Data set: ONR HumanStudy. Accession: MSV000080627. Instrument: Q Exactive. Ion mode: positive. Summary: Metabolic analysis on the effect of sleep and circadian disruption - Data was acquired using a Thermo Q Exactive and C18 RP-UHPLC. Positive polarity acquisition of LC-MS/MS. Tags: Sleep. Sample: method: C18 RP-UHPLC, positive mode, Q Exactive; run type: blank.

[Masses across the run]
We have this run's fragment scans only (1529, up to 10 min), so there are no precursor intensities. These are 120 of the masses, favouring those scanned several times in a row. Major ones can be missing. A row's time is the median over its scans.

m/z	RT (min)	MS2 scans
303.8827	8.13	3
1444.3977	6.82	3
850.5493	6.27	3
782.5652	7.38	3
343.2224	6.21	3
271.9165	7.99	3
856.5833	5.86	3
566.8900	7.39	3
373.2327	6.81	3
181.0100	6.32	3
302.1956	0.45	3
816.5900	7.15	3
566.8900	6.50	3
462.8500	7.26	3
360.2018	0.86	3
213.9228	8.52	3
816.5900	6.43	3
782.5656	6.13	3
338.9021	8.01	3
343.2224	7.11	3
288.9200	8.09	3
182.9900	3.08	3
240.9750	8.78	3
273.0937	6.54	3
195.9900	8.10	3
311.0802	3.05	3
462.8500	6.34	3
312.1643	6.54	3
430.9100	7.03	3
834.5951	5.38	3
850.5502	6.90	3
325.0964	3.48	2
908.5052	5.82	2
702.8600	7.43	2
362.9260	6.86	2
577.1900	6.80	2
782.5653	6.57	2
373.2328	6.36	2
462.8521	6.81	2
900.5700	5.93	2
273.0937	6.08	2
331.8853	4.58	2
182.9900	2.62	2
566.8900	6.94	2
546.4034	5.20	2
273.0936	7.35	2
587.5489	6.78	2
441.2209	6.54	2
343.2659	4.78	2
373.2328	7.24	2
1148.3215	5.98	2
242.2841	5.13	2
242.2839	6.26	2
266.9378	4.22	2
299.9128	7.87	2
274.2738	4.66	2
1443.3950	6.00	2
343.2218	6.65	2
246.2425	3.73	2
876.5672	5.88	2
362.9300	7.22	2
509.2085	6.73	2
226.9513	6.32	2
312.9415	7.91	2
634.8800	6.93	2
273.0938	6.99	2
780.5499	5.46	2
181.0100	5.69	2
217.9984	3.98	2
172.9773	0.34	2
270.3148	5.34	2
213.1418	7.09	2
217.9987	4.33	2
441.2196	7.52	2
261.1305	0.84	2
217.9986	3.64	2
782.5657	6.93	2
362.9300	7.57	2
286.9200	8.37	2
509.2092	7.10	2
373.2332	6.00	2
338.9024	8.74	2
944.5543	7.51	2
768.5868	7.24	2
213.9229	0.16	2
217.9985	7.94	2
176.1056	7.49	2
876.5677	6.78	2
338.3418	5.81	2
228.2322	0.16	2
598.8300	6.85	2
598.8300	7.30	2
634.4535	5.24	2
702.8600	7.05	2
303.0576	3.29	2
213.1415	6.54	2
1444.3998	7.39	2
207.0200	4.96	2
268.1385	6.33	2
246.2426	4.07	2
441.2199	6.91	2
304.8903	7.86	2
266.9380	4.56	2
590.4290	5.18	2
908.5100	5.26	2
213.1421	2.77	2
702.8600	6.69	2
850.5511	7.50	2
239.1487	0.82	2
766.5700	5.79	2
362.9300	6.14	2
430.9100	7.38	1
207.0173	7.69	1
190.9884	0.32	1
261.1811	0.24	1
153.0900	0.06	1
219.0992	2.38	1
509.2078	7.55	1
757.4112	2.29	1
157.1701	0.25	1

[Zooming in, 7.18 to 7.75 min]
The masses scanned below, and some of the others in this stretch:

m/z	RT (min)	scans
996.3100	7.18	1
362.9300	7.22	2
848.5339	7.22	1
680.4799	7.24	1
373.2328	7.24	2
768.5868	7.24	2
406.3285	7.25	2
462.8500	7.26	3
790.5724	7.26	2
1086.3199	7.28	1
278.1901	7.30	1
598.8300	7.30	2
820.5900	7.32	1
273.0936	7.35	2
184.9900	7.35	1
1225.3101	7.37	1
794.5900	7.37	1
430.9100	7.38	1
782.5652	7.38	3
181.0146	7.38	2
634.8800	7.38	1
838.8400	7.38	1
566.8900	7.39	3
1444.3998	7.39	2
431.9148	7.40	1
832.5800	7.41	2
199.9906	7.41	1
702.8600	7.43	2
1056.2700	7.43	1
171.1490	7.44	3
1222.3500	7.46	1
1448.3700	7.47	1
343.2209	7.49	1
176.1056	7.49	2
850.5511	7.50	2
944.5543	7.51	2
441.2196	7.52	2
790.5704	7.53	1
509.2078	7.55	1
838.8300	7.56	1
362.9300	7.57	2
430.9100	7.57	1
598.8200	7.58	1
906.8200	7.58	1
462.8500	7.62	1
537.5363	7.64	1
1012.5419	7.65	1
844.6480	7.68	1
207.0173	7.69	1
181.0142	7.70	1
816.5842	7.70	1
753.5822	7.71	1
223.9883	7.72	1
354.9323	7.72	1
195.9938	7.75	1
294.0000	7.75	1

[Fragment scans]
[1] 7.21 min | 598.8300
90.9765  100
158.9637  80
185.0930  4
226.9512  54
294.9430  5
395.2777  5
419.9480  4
Likely inorganic or metal-containing ion. Confidence 0.80.

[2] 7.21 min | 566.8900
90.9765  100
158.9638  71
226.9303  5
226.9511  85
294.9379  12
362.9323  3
Likely salt cluster ion. Confidence 0.80.

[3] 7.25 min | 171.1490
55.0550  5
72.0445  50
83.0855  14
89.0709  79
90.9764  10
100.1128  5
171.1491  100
Likely 3-Cyclohexyl-1,1-dimethylurea, CN(C)C(=O)NC1CCCCC1 (C9H18N2O, [M+H]+). Confidence 0.71.
Possible structures for C9H18N2O [M+H]+ (probability):
  3-Cyclohexyl-1,1-dimethylurea, CN(C)C(=O)NC1CCCCC1 71%
  other 29%

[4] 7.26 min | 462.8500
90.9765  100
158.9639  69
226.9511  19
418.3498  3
Probably not a sample metabolite as such: salt cluster ion, C4H8O10Cl2Na6K+. Confidence 0.87.

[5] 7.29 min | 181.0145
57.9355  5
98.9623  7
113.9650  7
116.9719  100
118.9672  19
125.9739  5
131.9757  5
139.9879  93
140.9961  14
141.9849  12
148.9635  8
Likely inorganic or metal-containing ion. Confidence 0.80.

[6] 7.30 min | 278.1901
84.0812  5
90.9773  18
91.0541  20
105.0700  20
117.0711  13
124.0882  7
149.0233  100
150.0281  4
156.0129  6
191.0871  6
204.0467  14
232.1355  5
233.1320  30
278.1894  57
Peaks explained: 233.1320 C18H17+, 105.0700 C8H9+, 91.0541 C7H7+, 84.0812 C5H10N+. Ion formula C20H24N+; adduct and structure open.

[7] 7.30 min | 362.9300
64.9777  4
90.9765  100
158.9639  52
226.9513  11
Likely salt cluster ion. Confidence 0.97.

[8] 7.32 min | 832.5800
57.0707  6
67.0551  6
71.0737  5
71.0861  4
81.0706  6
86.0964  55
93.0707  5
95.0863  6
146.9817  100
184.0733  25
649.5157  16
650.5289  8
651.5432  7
Fragments: 146.9817 C2H5NaO4P+, 95.0863 C7H11+, 86.0964 C5H12N+, 57.0707 C4H9+. C46H84NNaO8P+; most likely C46H84NO8P as [M+Na]+. No structure assigned. Confidence 0.84. Class: Glycerophospholipids.

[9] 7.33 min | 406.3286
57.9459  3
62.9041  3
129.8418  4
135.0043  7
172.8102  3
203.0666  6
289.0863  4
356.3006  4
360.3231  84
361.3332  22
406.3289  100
Best ion formula, uncertain: C23H45NNaO3+. Another ion of the same compound would help confirm this. Confidence 0.74.

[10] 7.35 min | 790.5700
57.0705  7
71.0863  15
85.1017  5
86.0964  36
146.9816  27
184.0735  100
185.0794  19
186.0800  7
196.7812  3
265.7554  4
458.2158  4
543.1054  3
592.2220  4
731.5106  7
Best ion formula, uncertain: C44H82NNaO7P+. Confidence 0.56.

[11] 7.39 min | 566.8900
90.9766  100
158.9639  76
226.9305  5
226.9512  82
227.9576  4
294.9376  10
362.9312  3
Likely salt cluster ion. Confidence 0.80.

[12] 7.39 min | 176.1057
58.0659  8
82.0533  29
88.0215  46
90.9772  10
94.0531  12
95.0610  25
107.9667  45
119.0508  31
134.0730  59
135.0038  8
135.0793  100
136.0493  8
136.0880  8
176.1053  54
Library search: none. No confident formula.

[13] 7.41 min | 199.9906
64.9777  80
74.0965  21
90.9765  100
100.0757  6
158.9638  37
Likely inorganic or metal-containing ion. Confidence 0.80.

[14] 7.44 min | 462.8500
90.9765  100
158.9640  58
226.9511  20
Probably not a sample metabolite as such: salt cluster ion, C4H8O10Cl2Na6K+. Confidence 0.87.

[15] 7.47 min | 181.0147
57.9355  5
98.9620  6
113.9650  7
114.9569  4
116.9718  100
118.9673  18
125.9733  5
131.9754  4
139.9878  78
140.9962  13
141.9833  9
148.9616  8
Likely inorganic or metal-containing ion. Confidence 0.80.

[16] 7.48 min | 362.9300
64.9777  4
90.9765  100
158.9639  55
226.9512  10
Likely salt cluster ion. Confidence 0.97.

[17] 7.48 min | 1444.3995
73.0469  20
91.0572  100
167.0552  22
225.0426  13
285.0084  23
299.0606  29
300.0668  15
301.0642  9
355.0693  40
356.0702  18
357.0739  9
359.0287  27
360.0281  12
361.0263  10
Likely siloxane background ion. Confidence 0.95.

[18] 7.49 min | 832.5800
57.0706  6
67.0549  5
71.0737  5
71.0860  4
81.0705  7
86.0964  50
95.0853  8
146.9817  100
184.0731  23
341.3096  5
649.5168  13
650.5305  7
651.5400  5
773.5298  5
C46H84NNaO8P+; most likely C46H84NO8P as [M+Na]+. No structure assigned. Confidence 0.83. Class: Glycerophospholipids.

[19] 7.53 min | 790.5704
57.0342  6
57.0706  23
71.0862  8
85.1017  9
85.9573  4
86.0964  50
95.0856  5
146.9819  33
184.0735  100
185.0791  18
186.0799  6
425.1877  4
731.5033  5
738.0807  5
Fragment formulas: 146.9819 C2H5NaO4P+, 86.0964 C5H12N+, 85.1017 C6H13+, 57.0706 C4H9+. Best ion formula, uncertain: C44H82NNaO7P+. Confidence 0.56. Class: Glycerophospholipids.

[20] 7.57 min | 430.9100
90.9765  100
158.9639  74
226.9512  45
Likely salt cluster ion. Confidence 0.80.

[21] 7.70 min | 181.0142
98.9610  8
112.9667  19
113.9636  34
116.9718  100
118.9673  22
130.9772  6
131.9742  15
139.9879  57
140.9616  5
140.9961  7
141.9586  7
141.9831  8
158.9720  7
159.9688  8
Likely inorganic or metal-containing ion. Confidence 0.80.

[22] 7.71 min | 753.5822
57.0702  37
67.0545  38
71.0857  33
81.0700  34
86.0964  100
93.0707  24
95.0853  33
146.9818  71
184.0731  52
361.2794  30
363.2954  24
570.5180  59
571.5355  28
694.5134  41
Best ion formula, uncertain: C41H83N2NaO6P+. A better scan would help confirm this. Confidence 0.71.

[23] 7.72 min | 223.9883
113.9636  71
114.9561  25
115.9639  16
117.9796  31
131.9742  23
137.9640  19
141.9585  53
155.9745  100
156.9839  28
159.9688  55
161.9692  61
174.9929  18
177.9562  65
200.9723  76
Likely inorganic or metal-containing ion. Confidence 0.80.

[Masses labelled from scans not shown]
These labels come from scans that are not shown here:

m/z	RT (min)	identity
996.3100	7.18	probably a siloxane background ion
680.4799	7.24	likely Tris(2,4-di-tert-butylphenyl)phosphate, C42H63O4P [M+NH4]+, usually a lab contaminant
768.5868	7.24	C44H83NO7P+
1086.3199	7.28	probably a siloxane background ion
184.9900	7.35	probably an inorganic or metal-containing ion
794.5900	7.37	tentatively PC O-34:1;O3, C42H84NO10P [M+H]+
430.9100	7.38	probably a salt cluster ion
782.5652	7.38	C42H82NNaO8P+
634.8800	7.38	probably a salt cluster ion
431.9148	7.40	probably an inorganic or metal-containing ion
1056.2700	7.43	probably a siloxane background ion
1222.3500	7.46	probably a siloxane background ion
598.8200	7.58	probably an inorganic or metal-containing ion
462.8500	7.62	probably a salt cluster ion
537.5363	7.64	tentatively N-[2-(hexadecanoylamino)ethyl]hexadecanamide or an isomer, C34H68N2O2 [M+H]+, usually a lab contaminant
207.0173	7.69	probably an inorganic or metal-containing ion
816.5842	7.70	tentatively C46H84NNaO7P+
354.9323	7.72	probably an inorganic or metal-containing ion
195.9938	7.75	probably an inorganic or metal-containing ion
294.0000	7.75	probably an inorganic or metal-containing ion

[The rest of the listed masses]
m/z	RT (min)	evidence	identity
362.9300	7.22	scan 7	probably a salt cluster ion
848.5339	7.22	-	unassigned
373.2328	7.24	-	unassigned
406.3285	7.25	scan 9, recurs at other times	tentatively C23H45NNaO3+ (perhaps background, or a peak's tail)
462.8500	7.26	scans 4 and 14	probably a salt cluster ion
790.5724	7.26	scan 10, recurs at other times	tentatively C44H82NNaO7P+ (perhaps background, or a peak's tail)
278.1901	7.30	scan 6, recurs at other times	probably C20H24N+ (perhaps background, or a peak's tail)
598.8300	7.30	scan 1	probably an inorganic or metal-containing ion
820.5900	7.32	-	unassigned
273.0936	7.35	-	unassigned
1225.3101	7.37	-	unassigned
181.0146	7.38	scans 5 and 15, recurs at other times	probably an inorganic or metal-containing ion (perhaps background, or a peak's tail)
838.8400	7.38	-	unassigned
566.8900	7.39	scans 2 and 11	probably a salt cluster ion
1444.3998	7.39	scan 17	probably a siloxane background ion
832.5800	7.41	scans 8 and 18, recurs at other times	probably C46H84NO8P [M+Na]+ (perhaps background, or a peak's tail)
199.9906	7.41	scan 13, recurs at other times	probably an inorganic or metal-containing ion (perhaps background, or a peak's tail)
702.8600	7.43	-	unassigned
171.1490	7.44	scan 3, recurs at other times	likely 3-Cyclohexyl-1,1-dimethylurea, C9H18N2O [M+H]+ (perhaps background, or a peak's tail)
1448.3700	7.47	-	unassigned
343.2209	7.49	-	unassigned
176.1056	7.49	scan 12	unassigned
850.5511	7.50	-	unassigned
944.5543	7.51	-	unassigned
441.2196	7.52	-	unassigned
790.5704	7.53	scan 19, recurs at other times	tentatively C44H82NNaO7P+ (perhaps background, or a peak's tail)
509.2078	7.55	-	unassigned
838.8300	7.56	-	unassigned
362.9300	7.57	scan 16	probably a salt cluster ion
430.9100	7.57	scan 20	probably a salt cluster ion
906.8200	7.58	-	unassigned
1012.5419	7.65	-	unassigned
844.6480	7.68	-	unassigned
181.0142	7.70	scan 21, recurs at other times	probably an inorganic or metal-containing ion (perhaps background, or a peak's tail)
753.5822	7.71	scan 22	tentatively C41H83N2NaO6P+
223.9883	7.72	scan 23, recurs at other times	probably an inorganic or metal-containing ion (perhaps background, or a peak's tail)